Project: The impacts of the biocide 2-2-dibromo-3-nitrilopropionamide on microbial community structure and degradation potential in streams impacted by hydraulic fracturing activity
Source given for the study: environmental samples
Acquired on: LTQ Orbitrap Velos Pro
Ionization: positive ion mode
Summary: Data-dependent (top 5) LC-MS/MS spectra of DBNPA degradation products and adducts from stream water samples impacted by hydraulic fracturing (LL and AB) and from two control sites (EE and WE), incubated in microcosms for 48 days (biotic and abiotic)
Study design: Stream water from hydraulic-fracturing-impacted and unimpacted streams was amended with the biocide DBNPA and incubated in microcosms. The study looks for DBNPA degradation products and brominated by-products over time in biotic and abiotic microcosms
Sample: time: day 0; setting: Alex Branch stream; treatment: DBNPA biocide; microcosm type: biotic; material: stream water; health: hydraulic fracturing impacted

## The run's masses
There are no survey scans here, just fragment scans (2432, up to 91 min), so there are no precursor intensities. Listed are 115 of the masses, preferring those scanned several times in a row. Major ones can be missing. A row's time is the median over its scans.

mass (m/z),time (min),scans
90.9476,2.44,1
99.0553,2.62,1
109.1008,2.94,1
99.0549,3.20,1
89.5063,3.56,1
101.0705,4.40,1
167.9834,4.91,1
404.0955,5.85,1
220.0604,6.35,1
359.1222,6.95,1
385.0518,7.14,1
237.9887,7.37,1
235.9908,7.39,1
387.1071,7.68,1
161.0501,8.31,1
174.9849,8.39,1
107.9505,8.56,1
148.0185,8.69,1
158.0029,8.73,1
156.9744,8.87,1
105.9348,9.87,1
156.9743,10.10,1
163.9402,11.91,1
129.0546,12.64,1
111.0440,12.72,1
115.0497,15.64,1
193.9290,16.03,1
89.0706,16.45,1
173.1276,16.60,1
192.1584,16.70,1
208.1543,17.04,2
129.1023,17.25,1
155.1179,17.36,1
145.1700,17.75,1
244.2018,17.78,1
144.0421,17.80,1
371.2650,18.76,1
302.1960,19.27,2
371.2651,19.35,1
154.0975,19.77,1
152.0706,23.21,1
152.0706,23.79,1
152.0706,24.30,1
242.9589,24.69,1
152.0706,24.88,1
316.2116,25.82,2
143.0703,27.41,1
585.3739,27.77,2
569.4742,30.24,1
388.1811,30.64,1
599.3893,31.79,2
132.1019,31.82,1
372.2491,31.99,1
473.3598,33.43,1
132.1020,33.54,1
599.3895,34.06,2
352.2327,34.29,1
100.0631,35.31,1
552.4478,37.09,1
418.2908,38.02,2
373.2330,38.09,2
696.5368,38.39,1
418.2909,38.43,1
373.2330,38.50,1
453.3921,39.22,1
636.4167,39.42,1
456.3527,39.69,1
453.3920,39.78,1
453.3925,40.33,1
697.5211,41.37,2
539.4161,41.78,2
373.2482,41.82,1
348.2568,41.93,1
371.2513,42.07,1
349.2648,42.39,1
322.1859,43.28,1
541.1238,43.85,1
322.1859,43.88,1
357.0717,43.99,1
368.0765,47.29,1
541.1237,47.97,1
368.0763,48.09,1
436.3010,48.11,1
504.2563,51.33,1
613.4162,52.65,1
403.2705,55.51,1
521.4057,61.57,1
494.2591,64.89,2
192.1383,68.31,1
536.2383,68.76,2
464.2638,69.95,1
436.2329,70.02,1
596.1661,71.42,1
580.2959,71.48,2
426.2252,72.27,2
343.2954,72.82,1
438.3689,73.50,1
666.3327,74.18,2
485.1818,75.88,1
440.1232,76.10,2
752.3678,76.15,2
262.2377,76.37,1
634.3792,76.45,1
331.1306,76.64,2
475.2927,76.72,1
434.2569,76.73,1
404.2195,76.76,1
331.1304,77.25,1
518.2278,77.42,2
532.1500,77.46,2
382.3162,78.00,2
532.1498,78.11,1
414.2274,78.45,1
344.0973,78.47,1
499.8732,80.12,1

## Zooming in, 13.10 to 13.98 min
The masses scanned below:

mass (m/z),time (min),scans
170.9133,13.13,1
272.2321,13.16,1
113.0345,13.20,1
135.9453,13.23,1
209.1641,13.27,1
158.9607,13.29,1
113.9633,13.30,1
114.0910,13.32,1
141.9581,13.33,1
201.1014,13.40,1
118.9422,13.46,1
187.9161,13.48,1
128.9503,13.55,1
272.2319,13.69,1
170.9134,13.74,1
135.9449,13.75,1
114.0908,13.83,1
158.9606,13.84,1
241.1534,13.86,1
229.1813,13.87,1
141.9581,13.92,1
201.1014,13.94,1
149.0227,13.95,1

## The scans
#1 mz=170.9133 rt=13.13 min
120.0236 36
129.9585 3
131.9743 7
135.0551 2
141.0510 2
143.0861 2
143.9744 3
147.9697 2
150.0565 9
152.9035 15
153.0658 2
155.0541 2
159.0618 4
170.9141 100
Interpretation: Likely inorganic or metal-containing ion. This scan alone may not settle the call. (p = 0.78)

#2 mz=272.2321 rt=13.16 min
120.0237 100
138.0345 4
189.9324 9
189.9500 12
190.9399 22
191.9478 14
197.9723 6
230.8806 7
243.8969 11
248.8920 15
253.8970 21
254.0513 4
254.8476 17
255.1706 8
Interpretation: Best ion formula, uncertain: C14H30N3O2+. The call may need more than this one scan. Some main peaks are unassigned, so the spectrum may be mixed.

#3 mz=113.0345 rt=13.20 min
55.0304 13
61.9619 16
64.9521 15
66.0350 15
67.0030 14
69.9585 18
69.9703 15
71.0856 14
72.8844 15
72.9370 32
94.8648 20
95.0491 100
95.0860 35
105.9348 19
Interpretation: Unknown.

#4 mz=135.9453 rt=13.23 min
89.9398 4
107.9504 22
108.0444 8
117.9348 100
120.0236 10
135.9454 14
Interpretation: Likely inorganic or metal-containing ion. (p = 0.80)

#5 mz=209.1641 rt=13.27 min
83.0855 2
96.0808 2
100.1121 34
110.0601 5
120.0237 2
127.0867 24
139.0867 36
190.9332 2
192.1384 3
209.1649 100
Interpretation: Ion C12H21N2O+, likely [M+H]+ of C12H20N2O; structure open. (p = 0.92).
Fragment ions: m/z 209.1649 precursor | m/z 192.1384 C12H18NO+ (NH3 lost) | m/z 139.0867 C7H11N2O+ (C5H10 lost) | m/z 127.0867 C6H11N2O+ (C6H10 lost) | m/z 110.0601 C6H8NO+ (C6H13N lost) | m/z 100.1121 C6H14N+ | m/z 96.0808 C6H10N+ | m/z 83.0855 C6H11+

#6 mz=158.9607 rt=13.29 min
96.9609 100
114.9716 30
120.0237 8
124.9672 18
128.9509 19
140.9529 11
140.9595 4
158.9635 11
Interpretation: Likely inorganic or metal-containing ion. (p = 0.80)

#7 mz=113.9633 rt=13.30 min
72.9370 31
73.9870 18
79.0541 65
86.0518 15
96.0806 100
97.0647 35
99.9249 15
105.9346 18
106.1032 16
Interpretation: Unknown.

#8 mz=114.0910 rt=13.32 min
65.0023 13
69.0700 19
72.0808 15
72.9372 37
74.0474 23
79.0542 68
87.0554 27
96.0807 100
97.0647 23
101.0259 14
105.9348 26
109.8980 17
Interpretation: Composition C6H12NO+; not identified further. (p = 1.00).
Fragment ions: m/z 97.0647 C6H9O+ (NH3 lost) | m/z 96.0807 C6H10N+ (H2O lost) | m/z 79.0542 C6H7+ (H2O + NH3 lost) | m/z 72.0808 C4H10N+ (C2H2O lost) | m/z 69.0700 C5H9+ (CH3NO lost)

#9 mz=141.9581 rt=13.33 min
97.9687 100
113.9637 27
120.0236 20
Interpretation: Likely inorganic or metal-containing ion. (p = 0.80)

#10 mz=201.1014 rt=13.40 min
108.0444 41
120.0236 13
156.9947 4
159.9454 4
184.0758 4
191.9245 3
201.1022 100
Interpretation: Tentatively 4,4`-Oxydianiline, Nc1ccc(Oc2ccc(N)cc2)cc1 or a related isomer (C12H12N2O, [M+H]+). This scan alone may not settle the call. (p = 0.55).
Chance of each structure for C12H12N2O [M+H]+: 4,4`-Oxydianiline, Nc1ccc(Oc2ccc(N)cc2)cc1 (0.36) | other (0.64)
Fragment ions: m/z 201.1022 precursor | m/z 184.0758 C12H10NO+ (NH3 lost) | m/z 108.0444 C6H6NO+ (C6H7N lost)

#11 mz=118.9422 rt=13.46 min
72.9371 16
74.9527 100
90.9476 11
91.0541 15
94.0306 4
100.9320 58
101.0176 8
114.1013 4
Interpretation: Likely inorganic or metal-containing ion. (p = 0.80)

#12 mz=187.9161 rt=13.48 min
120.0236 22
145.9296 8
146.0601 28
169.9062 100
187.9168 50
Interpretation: Likely inorganic or metal-containing ion. (p = 0.80)

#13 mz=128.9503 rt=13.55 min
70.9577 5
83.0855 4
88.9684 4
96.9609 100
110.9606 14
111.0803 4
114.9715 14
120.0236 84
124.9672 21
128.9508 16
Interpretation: Likely inorganic or metal-containing ion. (p = 0.80)

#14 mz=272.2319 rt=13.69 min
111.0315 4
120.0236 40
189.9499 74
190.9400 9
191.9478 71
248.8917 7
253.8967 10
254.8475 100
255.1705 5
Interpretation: Likely inorganic or metal-containing ion. This scan alone may not settle the call. (p = 0.75)

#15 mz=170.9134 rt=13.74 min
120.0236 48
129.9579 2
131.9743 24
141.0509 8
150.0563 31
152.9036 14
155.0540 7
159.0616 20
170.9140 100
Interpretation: Likely inorganic or metal-containing ion. This scan alone may not settle the call. (p = 0.78)

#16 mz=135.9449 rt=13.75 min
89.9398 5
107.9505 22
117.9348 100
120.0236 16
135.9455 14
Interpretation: Likely inorganic or metal-containing ion. (p = 0.80)

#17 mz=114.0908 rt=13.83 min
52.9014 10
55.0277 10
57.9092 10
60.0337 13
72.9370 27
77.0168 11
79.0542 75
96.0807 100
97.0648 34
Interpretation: Ion C6H12NO+, likely [M+H]+ of C6H11NO; structure open. (p = 0.84).
Chance of each structure for C6H11NO [M+H]+: Caprolactam, OC1=NCCCCC1 (0.29) | Cyclohexanone oxime, ON=C1CCCCC1 (0.05) | 4-iminocyclohexan-1-ol, N=C1CCC(O)CC1 (0.04) | other (0.62)
Fragment ions: m/z 97.0648 C6H9O+ (NH3 lost) | m/z 96.0807 C6H10N+ (H2O lost) | m/z 79.0542 C6H7+ (H2O + NH3 lost)

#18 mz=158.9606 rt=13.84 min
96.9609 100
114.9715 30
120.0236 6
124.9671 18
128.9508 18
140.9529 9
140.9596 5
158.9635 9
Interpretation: Likely inorganic or metal-containing ion. (p = 0.80)

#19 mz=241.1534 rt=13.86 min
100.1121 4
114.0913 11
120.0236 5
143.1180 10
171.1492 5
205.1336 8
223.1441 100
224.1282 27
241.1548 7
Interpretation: Ion C12H21N2O3+, likely [M+H]+ of C12H20N2O3; structure open. (p = 0.85).
Fragment ions: m/z 241.1548 precursor | m/z 224.1282 C12H18NO3+ (NH3 lost) | m/z 223.1441 C12H19N2O2+ (H2O lost) | m/z 205.1336 C12H17N2O+ (2 H2O lost) | m/z 171.1492 C9H19N2O+ (C3H2O2 lost) | m/z 143.1180 C7H15N2O+ (C5H6O2 lost) | m/z 114.0913 C6H12NO+ | m/z 100.1121 C6H14N+

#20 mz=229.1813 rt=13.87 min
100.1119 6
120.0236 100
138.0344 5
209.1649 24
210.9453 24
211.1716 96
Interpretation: Mass differences fit H2O to 211.1716.

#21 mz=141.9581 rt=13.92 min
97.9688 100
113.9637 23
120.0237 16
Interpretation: Likely inorganic or metal-containing ion. (p = 0.80)

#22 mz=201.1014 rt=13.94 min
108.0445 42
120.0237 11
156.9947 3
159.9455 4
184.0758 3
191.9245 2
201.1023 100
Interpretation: Tentatively 4,4`-Oxydianiline, Nc1ccc(Oc2ccc(N)cc2)cc1 or a related isomer (C12H12N2O, [M+H]+). This scan alone may not settle the call. (p = 0.56).
Chance of each structure for C12H12N2O [M+H]+: 4,4`-Oxydianiline, Nc1ccc(Oc2ccc(N)cc2)cc1 (0.40) | other (0.60)
Fragment ions: m/z 201.1023 precursor | m/z 184.0758 C12H10NO+ (NH3 lost) | m/z 108.0445 C6H6NO+ (C6H7N lost)

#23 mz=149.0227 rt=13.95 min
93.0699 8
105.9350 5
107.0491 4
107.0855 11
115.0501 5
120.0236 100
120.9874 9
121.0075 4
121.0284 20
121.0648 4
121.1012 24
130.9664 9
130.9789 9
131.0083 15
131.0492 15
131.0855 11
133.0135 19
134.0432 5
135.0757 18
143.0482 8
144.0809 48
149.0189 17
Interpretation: Best ion formula, uncertain: C8H5O3+. The call may need more than this one scan. Some main peaks are unassigned, so the spectrum may be mixed.

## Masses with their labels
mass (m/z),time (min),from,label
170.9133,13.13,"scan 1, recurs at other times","probably an inorganic or metal-containing ion (perhaps background, or a peak's tail)"
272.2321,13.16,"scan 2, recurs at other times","tentatively C14H30N3O2+ (the spectrum may be mixed) (perhaps background, or a peak's tail)"
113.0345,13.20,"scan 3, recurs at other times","not assigned (perhaps background, or a peak's tail)"
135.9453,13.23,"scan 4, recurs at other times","probably an inorganic or metal-containing ion (perhaps background, or a peak's tail)"
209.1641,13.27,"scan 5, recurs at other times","probably C12H20N2O [M+H]+ (perhaps background, or a peak's tail)"
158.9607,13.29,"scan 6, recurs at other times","probably an inorganic or metal-containing ion (perhaps background, or a peak's tail)"
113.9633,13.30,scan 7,not assigned
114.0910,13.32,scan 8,C6H12NO+
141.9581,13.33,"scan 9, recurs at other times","probably an inorganic or metal-containing ion (perhaps background, or a peak's tail)"
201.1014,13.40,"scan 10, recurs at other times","tentatively 4,4`-Oxydianiline or an isomer, C12H12N2O [M+H]+, usually a lab contaminant (perhaps background, or a peak's tail)"
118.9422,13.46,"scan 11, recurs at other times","probably an inorganic or metal-containing ion (perhaps background, or a peak's tail)"
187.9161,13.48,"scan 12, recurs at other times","probably an inorganic or metal-containing ion (perhaps background, or a peak's tail)"
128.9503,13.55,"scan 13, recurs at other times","probably an inorganic or metal-containing ion (perhaps background, or a peak's tail)"
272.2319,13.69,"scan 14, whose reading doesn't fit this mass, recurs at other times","not assigned (perhaps background, or a peak's tail)"
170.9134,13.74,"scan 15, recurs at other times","probably an inorganic or metal-containing ion (perhaps background, or a peak's tail)"
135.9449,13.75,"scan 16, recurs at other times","probably an inorganic or metal-containing ion (perhaps background, or a peak's tail)"
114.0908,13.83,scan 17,probably C6H11NO [M+H]+
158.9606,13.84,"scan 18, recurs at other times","probably an inorganic or metal-containing ion (perhaps background, or a peak's tail)"
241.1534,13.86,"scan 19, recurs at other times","probably C12H20N2O3 [M+H]+ (perhaps background, or a peak's tail)"
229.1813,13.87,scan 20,not assigned
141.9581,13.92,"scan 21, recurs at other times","probably an inorganic or metal-containing ion (perhaps background, or a peak's tail)"
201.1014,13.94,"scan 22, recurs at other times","tentatively 4,4`-Oxydianiline or an isomer, C12H12N2O [M+H]+, usually a lab contaminant (perhaps background, or a peak's tail)"
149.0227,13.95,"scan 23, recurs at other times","tentatively C8H5O3+ (the spectrum may be mixed) (perhaps background, or a peak's tail)"